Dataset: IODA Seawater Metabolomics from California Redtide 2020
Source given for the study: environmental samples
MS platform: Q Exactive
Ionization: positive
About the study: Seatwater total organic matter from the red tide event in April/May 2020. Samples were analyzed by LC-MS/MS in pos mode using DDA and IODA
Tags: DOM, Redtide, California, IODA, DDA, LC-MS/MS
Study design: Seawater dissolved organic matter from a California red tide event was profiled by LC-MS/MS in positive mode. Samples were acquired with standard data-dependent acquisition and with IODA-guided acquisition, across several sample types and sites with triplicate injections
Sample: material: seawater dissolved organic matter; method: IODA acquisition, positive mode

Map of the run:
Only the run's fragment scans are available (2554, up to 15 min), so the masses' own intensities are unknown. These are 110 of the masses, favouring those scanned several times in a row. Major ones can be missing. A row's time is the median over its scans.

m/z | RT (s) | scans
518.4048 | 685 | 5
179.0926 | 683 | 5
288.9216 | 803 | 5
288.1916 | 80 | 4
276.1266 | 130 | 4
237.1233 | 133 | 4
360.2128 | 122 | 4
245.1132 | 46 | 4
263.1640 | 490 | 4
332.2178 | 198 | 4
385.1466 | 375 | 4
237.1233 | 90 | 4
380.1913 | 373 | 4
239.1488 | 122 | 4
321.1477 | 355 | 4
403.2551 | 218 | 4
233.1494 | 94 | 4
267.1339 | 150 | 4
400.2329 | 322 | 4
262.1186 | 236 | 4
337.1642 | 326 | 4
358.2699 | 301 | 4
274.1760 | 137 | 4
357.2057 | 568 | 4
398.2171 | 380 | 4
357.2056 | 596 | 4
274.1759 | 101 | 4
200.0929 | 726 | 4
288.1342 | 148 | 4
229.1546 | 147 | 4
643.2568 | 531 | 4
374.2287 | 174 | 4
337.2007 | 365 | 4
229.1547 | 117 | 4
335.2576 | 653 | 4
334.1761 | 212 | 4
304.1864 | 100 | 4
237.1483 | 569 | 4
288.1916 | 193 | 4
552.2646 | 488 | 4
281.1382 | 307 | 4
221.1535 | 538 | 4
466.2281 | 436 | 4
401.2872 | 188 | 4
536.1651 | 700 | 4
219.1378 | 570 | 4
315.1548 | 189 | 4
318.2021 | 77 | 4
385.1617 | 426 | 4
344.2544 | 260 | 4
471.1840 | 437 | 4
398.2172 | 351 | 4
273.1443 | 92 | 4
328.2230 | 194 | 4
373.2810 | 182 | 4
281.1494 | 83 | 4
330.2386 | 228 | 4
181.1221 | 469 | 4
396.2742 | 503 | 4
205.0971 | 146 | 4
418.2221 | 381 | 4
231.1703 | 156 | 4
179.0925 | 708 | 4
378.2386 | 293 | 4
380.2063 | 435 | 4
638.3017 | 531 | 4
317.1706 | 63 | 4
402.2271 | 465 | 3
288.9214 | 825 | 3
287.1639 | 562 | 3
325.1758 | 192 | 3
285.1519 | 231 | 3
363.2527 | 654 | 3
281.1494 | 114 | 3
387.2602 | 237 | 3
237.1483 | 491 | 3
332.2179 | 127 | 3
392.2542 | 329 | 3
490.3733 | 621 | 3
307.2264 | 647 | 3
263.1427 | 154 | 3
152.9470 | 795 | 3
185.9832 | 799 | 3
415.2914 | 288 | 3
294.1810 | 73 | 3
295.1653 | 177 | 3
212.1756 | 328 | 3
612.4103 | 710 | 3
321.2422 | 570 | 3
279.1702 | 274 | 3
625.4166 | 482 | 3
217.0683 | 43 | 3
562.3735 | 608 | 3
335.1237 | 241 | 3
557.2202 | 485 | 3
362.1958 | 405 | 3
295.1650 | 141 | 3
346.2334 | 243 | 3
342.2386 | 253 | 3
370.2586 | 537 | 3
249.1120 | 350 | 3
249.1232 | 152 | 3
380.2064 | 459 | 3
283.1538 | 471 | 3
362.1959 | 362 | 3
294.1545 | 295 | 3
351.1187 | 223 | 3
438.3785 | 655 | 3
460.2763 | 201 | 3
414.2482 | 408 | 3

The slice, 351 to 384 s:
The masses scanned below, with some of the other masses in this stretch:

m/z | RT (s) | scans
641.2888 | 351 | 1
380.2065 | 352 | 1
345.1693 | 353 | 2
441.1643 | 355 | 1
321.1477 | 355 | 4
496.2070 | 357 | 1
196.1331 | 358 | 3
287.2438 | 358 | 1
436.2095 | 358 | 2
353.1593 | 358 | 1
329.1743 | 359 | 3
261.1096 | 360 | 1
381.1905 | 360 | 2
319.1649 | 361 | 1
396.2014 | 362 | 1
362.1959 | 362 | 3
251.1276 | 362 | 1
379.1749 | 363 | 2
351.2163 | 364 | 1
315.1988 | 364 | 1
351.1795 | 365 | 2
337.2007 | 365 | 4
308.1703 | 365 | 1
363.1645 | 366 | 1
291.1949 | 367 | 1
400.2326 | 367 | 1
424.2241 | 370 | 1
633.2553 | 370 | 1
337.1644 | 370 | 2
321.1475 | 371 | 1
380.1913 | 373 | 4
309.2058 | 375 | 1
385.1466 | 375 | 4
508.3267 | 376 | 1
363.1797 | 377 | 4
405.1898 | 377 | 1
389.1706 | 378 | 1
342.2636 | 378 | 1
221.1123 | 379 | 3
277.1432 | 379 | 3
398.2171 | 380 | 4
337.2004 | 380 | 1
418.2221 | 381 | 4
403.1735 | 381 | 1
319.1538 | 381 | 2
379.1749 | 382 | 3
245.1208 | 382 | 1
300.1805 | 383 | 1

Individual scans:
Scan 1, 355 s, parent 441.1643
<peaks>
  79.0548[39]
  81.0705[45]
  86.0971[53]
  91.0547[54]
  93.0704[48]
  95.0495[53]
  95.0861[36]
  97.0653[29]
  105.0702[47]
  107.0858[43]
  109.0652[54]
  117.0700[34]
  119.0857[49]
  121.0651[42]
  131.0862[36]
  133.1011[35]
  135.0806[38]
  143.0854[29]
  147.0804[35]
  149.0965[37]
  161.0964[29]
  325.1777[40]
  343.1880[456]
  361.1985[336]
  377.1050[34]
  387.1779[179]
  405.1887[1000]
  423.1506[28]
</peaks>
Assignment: C20H31ClNaO7+; most likely C20H31ClO7 as [M+Na]+. No structure assigned. Estimated probability 0.86.
Fragment ions:
- 81.0705: C6H9+
- 91.0547: C7H7+
- 93.0704: C7H9+
- 95.0495: C6H7O+
- 105.0702: C8H9+
- 107.0858: C8H11+
- 109.0652: C7H9O+
- 119.0857: C9H11+
- 121.0651: C8H9O+
- 343.1880: C19H28NaO4+
- 361.1985: C19H30NaO5+
- 405.1887: C20H30NaO7+

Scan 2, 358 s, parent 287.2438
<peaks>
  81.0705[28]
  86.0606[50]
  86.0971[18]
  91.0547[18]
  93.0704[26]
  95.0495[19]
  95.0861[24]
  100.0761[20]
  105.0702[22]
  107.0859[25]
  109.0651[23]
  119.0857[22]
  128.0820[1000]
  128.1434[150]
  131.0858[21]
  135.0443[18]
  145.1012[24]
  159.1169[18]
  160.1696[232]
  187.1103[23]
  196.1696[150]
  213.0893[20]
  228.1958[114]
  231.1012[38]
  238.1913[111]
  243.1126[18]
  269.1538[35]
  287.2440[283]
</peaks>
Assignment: C14H31N4O2+; most likely C14H30N4O2 as [M+H]+. No structure assigned. Estimated probability 0.92.
Fragment ions:
- 86.0606: C4H8NO+
- 128.0820: C5H10N3O+
- 128.1434: C8H18N+
- 160.1696: C9H22NO+
- 196.1696: C12H22NO+
- 228.1958: C13H26NO2+
- 238.1913: C13H24N3O+
- 287.2440: C14H31N4O2+ (precursor)

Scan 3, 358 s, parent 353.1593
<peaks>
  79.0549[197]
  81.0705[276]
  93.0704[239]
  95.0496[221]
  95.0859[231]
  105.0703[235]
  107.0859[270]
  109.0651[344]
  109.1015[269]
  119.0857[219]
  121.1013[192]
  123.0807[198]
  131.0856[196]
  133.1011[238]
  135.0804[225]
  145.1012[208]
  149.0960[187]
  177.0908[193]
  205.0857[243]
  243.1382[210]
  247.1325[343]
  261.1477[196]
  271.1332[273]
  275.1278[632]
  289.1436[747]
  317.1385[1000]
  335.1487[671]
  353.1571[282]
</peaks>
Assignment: C18H25O7+; most likely C18H24O7 as [M+H]+. No structure assigned. Estimated probability 0.93.
Fragment ions:
- 79.0549: C6H7+
- 81.0705: C6H9+
- 93.0704: C7H9+
- 95.0496: C6H7O+
- 95.0859: C7H11+
- 105.0703: C8H9+
- 107.0859: C8H11+
- 109.0651: C7H9O+
- 109.1015: C8H13+
- 119.0857: C9H11+
- 123.0807: C8H11O+
- 149.0960: C10H13O+
- 177.0908: C11H13O2+
- 205.0857: C12H13O3+
- 243.1382: C16H19O2+
- 247.1325: C15H19O3+
- 271.1332: C17H19O3+
- 275.1278: C16H19O4+
- 289.1436: C17H21O4+
- 317.1385: C18H21O5+
- 335.1487: C18H23O6+
- 353.1571: C18H25O7+ (precursor)

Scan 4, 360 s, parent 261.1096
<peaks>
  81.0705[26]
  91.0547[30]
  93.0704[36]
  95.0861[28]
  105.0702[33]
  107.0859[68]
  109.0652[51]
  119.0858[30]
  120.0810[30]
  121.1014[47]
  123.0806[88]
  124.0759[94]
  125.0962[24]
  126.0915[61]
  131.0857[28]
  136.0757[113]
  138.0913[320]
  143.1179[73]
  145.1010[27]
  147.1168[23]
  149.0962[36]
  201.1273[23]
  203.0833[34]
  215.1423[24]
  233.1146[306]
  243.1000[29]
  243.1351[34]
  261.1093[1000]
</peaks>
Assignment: Ion formula C13H18NaO4+; adduct and structure open. Another ion of the same compound would help confirm this.

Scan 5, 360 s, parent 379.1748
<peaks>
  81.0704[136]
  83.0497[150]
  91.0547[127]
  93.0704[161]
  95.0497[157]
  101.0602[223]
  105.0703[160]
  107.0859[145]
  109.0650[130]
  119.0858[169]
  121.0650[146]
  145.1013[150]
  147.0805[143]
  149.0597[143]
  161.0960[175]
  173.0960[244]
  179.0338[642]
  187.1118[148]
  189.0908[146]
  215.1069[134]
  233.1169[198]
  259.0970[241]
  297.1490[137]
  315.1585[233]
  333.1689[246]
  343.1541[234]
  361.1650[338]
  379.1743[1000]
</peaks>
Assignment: Ion formula C20H27O7+; adduct and structure open. Estimated probability 1.00.
Fragment ions:
- 81.0704: C6H9+
- 83.0497: C5H7O+
- 91.0547: C7H7+
- 93.0704: C7H9+
- 95.0497: C6H7O+
- 101.0602: C5H9O2+
- 105.0703: C8H9+
- 107.0859: C8H11+
- 109.0650: C7H9O+
- 119.0858: C9H11+
- 121.0650: C8H9O+
- 147.0805: C10H11O+
- 149.0597: C9H9O2+
- 161.0960: C11H13O+
- 173.0960: C12H13O+
- 179.0338: C9H7O4+
- 187.1118: C13H15O+
- 189.0908: C12H13O2+
- 215.1069: C14H15O2+
- 233.1169: C14H17O3+
- 259.0970: C15H15O4+
- 297.1490: C19H21O3+
- 315.1585: C19H23O4+
- 333.1689: C19H25O5+
- 343.1541: C20H23O5+
- 361.1650: C20H25O6+
- 379.1743: C20H27O7+ (precursor)

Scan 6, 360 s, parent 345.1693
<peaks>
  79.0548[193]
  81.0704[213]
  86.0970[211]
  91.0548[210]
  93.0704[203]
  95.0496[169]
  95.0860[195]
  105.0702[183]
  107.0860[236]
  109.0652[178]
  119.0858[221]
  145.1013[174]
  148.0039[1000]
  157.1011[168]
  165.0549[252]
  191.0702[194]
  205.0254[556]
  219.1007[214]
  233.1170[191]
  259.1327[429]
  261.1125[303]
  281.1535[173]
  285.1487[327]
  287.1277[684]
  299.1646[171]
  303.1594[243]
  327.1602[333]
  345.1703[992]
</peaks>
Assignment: Mass differences fit H2O to 327.1602, C2H2O to 303.1594, C2H4O2 to 285.1487, CH2O2 + H2O to 281.1535. Small ions: 157.1011 C12H13+, 119.0858 C9H11+, 109.0652 C7H9O+, 107.0860 C8H11+, 105.0702 C8H9+, 95.0860 C7H11+, 95.0496 C6H7O+, 93.0704 C7H9+, 91.0548 C7H7+, 86.0970 C5H12N+, 81.0704 C6H9+. Commonly read as 91.0548 (benzyl or tropylium), 86.0970 (leucine or isoleucine immonium), though other structures fit.

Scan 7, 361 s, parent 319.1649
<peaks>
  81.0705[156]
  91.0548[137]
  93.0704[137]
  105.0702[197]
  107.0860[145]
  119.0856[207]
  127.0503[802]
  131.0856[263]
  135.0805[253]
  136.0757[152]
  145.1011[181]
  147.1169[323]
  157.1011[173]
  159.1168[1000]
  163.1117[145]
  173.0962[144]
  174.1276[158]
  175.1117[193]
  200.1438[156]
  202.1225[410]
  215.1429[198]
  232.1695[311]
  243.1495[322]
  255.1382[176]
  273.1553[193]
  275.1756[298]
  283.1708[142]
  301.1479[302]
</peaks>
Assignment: Tentative composition C17H23N2O4+. The call may need more than this one scan. Estimated probability 0.59.
Fragment ions:
- 81.0705: C6H9+
- 91.0548: C7H7+
- 93.0704: C7H9+
- 105.0702: C8H9+
- 107.0860: C8H11+
- 119.0856: C9H11+
- 127.0503: C5H7N2O2+
- 136.0757: C8H10NO+
- 147.1169: C11H15+
- 157.1011: C12H13+
- 159.1168: C12H15+
- 163.1117: C11H15O+
- 173.0962: C12H13O+
- 174.1276: C12H16N+
- 175.1117: C12H15O+
- 200.1438: C14H18N+
- 202.1225: C13H16NO+
- 215.1429: C15H19O+
- 232.1695: C15H22NO+
- 243.1495: C15H19N2O+
- 275.1756: C16H23N2O2+

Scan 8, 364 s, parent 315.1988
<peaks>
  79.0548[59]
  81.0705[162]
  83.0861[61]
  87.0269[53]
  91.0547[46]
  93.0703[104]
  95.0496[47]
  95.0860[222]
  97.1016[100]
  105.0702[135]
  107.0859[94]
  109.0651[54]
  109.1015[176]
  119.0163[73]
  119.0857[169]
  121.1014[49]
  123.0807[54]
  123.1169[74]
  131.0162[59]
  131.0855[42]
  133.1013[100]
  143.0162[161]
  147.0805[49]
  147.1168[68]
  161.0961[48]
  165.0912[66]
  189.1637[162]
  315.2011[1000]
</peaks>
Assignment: Ranked ion formulas (unconfirmed): C17H31O3S+ 0.63. If C17H31O3S+: assigned product ions: 189.1637 C14H21+, 165.0912 C10H13O2+, 161.0961 C11H13O+, 147.1168 C11H15+, 147.0805 C10H11O+, 143.0162 C6H7O2S+, 131.0162 C5H7O2S+, 123.1169 C9H15+, 123.0807 C8H11O+, 119.0857 C9H11+, 119.0163 C4H7O2S+, 109.1015 C8H13+, 109.0651 C7H9O+, 107.0859 C8H11+, 105.0702 C8H9+, 97.1016 C7H13+, 95.0860 C7H11+, 95.0496 C6H7O+, 93.0703 C7H9+, 91.0547 C7H7+, 87.0269 C4H7S+, 83.0861 C6H11+, 81.0705 C6H9+, 79.0548 C6H7+.

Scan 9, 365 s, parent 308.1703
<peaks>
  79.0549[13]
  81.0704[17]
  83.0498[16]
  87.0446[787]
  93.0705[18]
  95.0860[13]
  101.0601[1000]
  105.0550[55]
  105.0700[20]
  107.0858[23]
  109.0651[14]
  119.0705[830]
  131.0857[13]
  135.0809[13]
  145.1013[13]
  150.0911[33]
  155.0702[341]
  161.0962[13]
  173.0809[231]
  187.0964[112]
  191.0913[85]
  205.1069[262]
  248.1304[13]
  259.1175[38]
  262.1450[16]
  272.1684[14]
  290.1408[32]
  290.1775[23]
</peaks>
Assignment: Tentatively COC(=O)CC(C)OC(=O)CC(C)OC(=O)CC(C)O (C13H22O7, [M+NH4]+). Estimated probability 0.51. Class: Carboxylic acids and derivatives.
Fragment ions:
- 87.0446: C4H7O2+
- 101.0601: C5H9O2+
- 105.0550: C4H9O3+
- 119.0705: C5H11O3+
- 155.0702: C8H11O3+
- 173.0809: C8H13O4+
- 187.0964: C9H15O4+
- 191.0913: C8H15O5+
- 205.1069: C9H17O5+
Candidates for C13H22O7 [M+NH4]+, with the chance of each:
- COC(=O)CC(C)OC(=O)CC(C)OC(=O)CC(C)O: 0.51
- something else: 0.49

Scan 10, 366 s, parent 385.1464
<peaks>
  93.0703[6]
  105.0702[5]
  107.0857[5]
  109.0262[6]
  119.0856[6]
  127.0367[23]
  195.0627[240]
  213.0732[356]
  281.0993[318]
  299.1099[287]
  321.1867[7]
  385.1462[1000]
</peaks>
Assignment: Likely CC(O)CC(=O)OC(C)CC(=O)OC(C)CC(=O)OC(C)CC(=O)O (C16H26O9, [M+Na]+). Estimated probability 0.78. Class: Carboxylic acids and derivatives.
Fragment ions:
- 127.0367: C4H8NaO3+
- 195.0627: C8H12NaO4+
- 213.0732: C8H14NaO5+
- 281.0993: C12H18NaO6+
- 299.1099: C12H20NaO7+
- 385.1462: C16H26NaO9+ (precursor)
Candidates for C16H26O9 [M+Na]+, with the chance of each:
- CC(O)CC(=O)OC(C)CC(=O)OC(C)CC(=O)OC(C)CC(=O)O: 0.78
- something else: 0.22

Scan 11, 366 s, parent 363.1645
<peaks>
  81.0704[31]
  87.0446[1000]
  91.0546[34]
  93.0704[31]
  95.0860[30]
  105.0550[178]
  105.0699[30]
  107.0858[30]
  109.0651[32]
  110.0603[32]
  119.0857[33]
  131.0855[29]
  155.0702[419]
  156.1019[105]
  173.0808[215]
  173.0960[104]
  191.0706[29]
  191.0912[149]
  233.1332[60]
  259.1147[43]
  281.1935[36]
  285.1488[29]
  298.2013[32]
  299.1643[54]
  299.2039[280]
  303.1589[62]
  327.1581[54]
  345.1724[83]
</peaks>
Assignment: Likely CC(O)CC(=O)OC(C)CC(=O)OC(C)CC(=O)OC(C)CC(=O)O (C16H26O9, [M+H]+). Estimated probability 0.71. Class: Carboxylic acids and derivatives.
Fragment ions:
- 87.0446: C4H7O2+
- 105.0550: C4H9O3+
- 155.0702: C8H11O3+
- 173.0808: C8H13O4+
- 173.0960: C12H13O+
- 191.0912: C8H15O5+
Candidates for C16H26O9 [M+H]+, with the chance of each:
- CC(O)CC(=O)OC(C)CC(=O)OC(C)CC(=O)OC(C)CC(=O)O: 0.71
- something else: 0.29

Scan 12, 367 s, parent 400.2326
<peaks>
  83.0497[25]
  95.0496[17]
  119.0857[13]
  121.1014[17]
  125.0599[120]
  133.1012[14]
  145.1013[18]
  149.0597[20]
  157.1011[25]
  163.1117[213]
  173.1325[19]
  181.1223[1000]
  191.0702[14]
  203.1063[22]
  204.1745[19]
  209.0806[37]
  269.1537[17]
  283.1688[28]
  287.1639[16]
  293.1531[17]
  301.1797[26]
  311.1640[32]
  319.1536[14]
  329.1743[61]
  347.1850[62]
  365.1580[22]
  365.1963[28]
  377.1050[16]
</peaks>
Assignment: C20H34NO7+; most likely C20H30O7 as [M+NH4]+. No structure assigned. A better scan would help confirm this. Estimated probability 0.81.
Fragment ions:
- 125.0599: C7H9O2+
- 163.1117: C11H15O+
- 181.1223: C11H17O2+
- 329.1743: C20H25O4+
- 347.1850: C20H27O5+

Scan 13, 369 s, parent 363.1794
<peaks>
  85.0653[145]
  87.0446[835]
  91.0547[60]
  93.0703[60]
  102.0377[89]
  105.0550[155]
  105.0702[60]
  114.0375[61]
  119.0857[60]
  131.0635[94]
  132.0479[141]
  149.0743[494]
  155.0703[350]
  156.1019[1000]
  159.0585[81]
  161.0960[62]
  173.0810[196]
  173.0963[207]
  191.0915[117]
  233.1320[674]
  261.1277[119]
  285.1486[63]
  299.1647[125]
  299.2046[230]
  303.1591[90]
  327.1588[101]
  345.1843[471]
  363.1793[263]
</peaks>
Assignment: C20H27O6+; most likely C20H26O6 as [M+H]+. No structure assigned. Estimated probability 0.71.
Fragment ions:
- 85.0653: C5H9O+
- 87.0446: C4H7O2+
- 91.0547: C7H7+
- 93.0703: C7H9+
- 105.0550: C4H9O3+
- 105.0702: C8H9+
- 119.0857: C9H11+
- 155.0703: C8H11O3+
- 161.0960: C11H13O+
- 173.0810: C8H13O4+
- 173.0963: C12H13O+
- 191.0915: C8H15O5+
- 233.1320: C18H17+
- 261.1277: C19H17O+
- 285.1486: C18H21O3+
- 299.1647: C19H23O3+
- 303.1591: C18H23O4+
- 327.1588: C20H23O4+
- 363.1793: C20H27O6+ (precursor)

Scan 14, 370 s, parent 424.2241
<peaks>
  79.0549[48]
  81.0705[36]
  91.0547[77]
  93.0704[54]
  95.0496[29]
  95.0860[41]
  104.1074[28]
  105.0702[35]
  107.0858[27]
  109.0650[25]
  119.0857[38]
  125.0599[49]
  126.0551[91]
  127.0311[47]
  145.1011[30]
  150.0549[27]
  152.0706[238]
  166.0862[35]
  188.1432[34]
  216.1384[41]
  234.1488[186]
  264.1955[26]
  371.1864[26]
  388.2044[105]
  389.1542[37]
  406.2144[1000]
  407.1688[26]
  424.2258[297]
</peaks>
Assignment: C23H35ClNO4+; most likely C23H34ClNO4 as [M+H]+. No structure assigned. Estimated probability 0.89.
Fragment ions:
- 79.0549: C6H7+
- 91.0547: C7H7+
- 93.0704: C7H9+
- 95.0860: C7H11+
- 125.0599: C7H9O2+
- 126.0551: C6H8NO2+
- 127.0311: C7H8Cl+
- 152.0706: C8H10NO2+
- 216.1384: C14H18NO+
- 234.1488: C14H20NO2+
- 388.2044: C23H31ClNO2+
- 406.2144: C23H33ClNO3+
- 424.2258: C23H35ClNO4+ (precursor)

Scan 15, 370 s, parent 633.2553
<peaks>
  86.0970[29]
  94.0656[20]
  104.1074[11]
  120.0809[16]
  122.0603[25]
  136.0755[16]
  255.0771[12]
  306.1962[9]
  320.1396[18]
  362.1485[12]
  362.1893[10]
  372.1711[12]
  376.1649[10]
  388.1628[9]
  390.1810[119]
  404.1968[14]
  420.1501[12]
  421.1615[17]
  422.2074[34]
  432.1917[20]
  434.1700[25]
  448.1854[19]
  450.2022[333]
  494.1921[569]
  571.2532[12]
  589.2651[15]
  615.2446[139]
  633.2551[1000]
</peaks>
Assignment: Tentative composition C33H37N4O9+. Estimated probability 0.79.
Fragment ions:
- 86.0970: C5H12N+
- 122.0603: C7H8NO+
- 390.1810: C23H24N3O3+
- 422.2074: C24H28N3O4+
- 434.1700: C24H24N3O5+
- 450.2022: C25H28N3O5+
- 494.1921: C26H28N3O7+
- 615.2446: C33H35N4O8+
- 633.2551: C33H37N4O9+ (precursor)

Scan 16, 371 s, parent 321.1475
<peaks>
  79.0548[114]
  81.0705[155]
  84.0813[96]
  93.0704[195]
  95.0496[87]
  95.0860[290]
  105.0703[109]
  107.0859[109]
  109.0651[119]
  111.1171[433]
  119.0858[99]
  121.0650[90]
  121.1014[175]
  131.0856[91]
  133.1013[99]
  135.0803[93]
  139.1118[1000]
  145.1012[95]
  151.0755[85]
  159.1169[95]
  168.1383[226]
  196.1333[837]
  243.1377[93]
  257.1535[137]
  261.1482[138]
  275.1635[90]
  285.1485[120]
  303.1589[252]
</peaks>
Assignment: Tentative composition C13H25N2O5S+. Estimated probability 0.56.
Fragment ions:
- 79.0548: C6H7+
- 81.0705: C6H9+
- 84.0813: C5H10N+
- 93.0704: C7H9+
- 95.0496: C6H7O+
- 95.0860: C7H11+
- 105.0703: C8H9+
- 107.0859: C8H11+
- 109.0651: C7H9O+
- 111.1171: C8H15+
- 119.0858: C9H11+
- 121.0650: C8H9O+
- 139.1118: C9H15O+
- 151.0755: C9H11O2+
- 159.1169: C12H15+
- 168.1383: C10H18NO+
- 196.1333: C11H18NO2+
Candidates for C13H24N2O5S [M+H]+, with the chance of each:
- CCCCCCC=CC(=O)NCC(=O)NCCS(=O)(=O)O (in silico): 0.14
- something else: 0.86

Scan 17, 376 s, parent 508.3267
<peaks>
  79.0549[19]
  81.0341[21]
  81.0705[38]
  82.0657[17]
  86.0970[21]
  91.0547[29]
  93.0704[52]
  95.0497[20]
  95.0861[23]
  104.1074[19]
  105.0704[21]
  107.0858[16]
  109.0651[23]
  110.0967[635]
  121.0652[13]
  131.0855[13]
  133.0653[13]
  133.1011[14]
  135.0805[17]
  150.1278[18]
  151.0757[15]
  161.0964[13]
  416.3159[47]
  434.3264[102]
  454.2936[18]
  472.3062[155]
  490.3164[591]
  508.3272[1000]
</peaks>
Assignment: Ion formula C28H46NO7+; adduct and structure open. Estimated probability 1.00.
Fragment ions:
- 81.0705: C6H9+
- 91.0547: C7H7+
- 93.0704: C7H9+
- 110.0967: C7H12N+
- 416.3159: C26H42NO3+
- 434.3264: C26H44NO4+
- 472.3062: C28H42NO5+
- 490.3164: C28H44NO6+
- 508.3272: C28H46NO7+ (precursor)

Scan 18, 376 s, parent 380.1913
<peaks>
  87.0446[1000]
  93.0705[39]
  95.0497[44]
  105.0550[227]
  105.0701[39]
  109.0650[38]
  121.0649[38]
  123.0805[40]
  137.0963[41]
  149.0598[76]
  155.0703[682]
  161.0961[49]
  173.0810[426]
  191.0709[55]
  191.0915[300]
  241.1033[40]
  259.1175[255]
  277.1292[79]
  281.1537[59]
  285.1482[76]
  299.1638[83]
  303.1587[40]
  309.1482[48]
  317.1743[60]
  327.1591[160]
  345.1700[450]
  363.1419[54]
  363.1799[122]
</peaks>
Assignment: Appears at about the same time as scan 10, and the two masses fit one molecule, C16H26O9, as [M+Na]+ there and [M+NH4]+ here. Tentatively CC(O)CC(=O)OC(C)CC(=O)OC(C)CC(=O)OC(C)CC(=O)O (C16H26O9, [M+NH4]+). Estimated probability 0.68. Class: Carboxylic acids and derivatives.
Fragment ions:
- 87.0446: C4H7O2+
- 95.0497: C6H7O+
- 105.0550: C4H9O3+
- 137.0963: C9H13O+
- 149.0598: C9H9O2+
- 155.0703: C8H11O3+
- 161.0961: C11H13O+
- 173.0810: C8H13O4+
- 191.0709: C11H11O3+
- 191.0915: C8H15O5+
- 259.1175: C12H19O6+
- 277.1292: C12H21O7+
Candidates for C16H26O9 [M+NH4]+, with the chance of each:
- CC(O)CC(=O)OC(C)CC(=O)OC(C)CC(=O)OC(C)CC(=O)O: 0.68
- something else: 0.32

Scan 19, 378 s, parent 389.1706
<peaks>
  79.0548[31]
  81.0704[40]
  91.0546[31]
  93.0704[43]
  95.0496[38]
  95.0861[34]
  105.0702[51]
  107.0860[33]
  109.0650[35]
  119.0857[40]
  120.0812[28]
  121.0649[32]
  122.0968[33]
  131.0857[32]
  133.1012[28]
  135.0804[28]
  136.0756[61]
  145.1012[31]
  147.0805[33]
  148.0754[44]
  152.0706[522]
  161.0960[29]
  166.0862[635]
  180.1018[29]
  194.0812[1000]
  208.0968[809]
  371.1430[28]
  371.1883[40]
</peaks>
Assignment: C20H25N2O6+; most likely C20H24N2O6 as [M+H]+. No structure assigned. Estimated probability 0.85.
Fragment ions:
- 81.0704: C6H9+
- 93.0704: C7H9+
- 105.0702: C8H9+
- 136.0756: C8H10NO+
- 148.0754: C9H10NO+
- 152.0706: C8H10NO2+
- 166.0862: C9H12NO2+
- 194.0812: C10H12NO3+
- 208.0968: C11H14NO3+
Candidates for C20H24N2O6 [M+H]+, with the chance of each:
- COC(=O)CCc1c(Cc2[nH]c(C=O)c(C)c2CCC(=O)O)[nH]c(C=O)c1C: 0.45
- something else: 0.55

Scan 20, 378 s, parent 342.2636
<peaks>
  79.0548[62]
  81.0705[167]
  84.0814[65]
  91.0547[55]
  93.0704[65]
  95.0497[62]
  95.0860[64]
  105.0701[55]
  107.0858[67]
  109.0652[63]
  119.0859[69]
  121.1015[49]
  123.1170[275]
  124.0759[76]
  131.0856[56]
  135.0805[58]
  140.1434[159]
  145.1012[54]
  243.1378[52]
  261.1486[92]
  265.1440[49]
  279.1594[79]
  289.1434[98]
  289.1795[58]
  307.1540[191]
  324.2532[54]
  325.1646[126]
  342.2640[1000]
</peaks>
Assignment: Ion formula C19H36NO4+; adduct and structure open. Estimated probability 0.93.
Fragment ions:
- 79.0548: C6H7+
- 81.0705: C6H9+
- 84.0814: C5H10N+
- 91.0547: C7H7+
- 93.0704: C7H9+
- 95.0497: C6H7O+
- 95.0860: C7H11+
- 105.0701: C8H9+
- 107.0858: C8H11+
- 109.0652: C7H9O+
- 119.0859: C9H11+
- 123.1170: C9H15+
- 124.0759: C7H10NO+
- 140.1434: C9H18N+
- 324.2532: C19H34NO3+
- 342.2640: C19H36NO4+ (precursor)

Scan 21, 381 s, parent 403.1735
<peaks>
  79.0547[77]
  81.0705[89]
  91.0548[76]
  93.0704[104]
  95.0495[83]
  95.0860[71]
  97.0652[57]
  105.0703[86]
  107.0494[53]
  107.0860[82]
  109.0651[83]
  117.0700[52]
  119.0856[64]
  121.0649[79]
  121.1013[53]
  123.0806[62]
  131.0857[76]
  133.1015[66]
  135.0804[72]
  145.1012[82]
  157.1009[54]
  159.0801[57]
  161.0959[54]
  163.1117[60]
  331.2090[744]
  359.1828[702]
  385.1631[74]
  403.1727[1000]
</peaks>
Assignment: C20H28NaO7+; most likely C20H28O7 as [M+Na]+. No structure assigned. Estimated probability 0.79.
Fragment ions:
- 79.0547: C6H7+
- 81.0705: C6H9+
- 91.0548: C7H7+
- 93.0704: C7H9+
- 95.0495: C6H7O+
- 95.0860: C7H11+
- 97.0652: C6H9O+
- 105.0703: C8H9+
- 107.0494: C7H7O+
- 107.0860: C8H11+
- 109.0651: C7H9O+
- 117.0700: C9H9+
- 119.0856: C9H11+
- 121.0649: C8H9O+
- 123.0806: C8H11O+
- 157.1009: C12H13+
- 159.0801: C11H11O+
- 161.0959: C11H13O+
- 163.1117: C11H15O+
- 359.1828: C19H28NaO5+
- 385.1631: C20H26NaO6+
- 403.1727: C20H28NaO7+ (precursor)

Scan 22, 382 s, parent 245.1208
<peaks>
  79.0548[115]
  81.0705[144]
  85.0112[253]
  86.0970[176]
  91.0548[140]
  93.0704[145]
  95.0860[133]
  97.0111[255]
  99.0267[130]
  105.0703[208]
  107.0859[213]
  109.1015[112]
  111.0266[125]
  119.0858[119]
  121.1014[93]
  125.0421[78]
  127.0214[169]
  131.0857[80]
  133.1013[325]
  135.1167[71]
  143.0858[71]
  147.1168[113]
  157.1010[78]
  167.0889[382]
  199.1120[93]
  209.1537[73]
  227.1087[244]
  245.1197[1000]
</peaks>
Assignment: Small ions: 135.1167 C10H15+, 109.1015 C8H13+, 107.0859 C8H11+, 95.0860 C7H11+, 93.0704 C7H9+, 81.0705 C6H9+.

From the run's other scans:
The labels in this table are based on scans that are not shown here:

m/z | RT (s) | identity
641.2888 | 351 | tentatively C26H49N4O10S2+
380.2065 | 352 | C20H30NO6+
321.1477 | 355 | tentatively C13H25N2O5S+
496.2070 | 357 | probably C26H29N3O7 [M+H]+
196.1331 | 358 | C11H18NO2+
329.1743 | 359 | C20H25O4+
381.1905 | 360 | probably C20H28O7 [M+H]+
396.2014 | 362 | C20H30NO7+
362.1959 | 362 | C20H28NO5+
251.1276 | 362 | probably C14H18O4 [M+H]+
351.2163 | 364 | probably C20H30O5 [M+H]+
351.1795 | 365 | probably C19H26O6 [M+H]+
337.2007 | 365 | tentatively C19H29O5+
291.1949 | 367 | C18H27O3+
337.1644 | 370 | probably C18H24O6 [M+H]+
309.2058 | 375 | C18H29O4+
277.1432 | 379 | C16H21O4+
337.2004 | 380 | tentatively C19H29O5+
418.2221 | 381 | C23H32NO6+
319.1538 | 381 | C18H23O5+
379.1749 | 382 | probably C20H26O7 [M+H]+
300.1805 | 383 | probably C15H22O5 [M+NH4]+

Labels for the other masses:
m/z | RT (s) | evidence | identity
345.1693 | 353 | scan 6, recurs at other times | not assigned (perhaps background, or a peak's tail)
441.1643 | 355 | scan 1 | probably C20H31ClO7 [M+Na]+
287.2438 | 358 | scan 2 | probably C14H30N4O2 [M+H]+
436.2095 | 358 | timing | probably [M+NH4]+ of the molecule that gives 441.1643 (C20H31ClO7)
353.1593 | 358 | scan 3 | probably C18H24O7 [M+H]+
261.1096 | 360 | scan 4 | probably C13H18NaO4+
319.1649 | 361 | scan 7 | tentatively C17H23N2O4+
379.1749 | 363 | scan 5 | C20H27O7+
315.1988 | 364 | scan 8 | not assigned
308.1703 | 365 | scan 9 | tentatively COC(=O)CC(C)OC(=O)CC(C)OC(=O)CC(C)O, C13H22O7 [M+NH4]+
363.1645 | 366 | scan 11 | likely CC(O)CC(=O)OC(C)CC(=O)OC(C)CC(=O)OC(C)CC(=O)O, C16H26O9 [M+H]+
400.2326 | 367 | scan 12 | probably C20H30O7 [M+NH4]+
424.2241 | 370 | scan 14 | probably C23H34ClNO4 [M+H]+
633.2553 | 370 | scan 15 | tentatively C33H37N4O9+
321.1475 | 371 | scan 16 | tentatively C13H25N2O5S+
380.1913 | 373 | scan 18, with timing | probably [M+NH4]+ of the molecule that gives 385.1466 (C16H26O9)
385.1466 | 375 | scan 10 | likely CC(O)CC(=O)OC(C)CC(=O)OC(C)CC(=O)OC(C)CC(=O)O, C16H26O9 [M+Na]+
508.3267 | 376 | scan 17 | C28H46NO7+
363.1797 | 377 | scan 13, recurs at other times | probably C20H26O6 [M+H]+ (perhaps background, or a peak's tail)
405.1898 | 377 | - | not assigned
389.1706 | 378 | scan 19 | probably C20H24N2O6 [M+H]+
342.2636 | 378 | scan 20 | C19H36NO4+
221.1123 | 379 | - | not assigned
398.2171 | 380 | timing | probably [M+NH4]+ of the molecule that gives 403.1735 (C20H28O7)
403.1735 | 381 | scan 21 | probably C20H28O7 [M+Na]+
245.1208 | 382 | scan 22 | not assigned

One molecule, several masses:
- At 355 s, 2 masses probably come from one molecule, C20H31ClO7: 441.1643 [M+Na]+ and 436.2095 [M+NH4]+.
- At 375 s, 2 masses probably come from one molecule, likely CC(O)CC(=O)OC(C)CC(=O)OC(C)CC(=O)OC(C)CC(=O)O (C16H26O9): 385.1466 [M+Na]+ and 380.1913 [M+NH4]+.
- At 381 s, 2 masses probably come from one molecule, C20H28O7: 403.1735 [M+Na]+ and 398.2171 [M+NH4]+.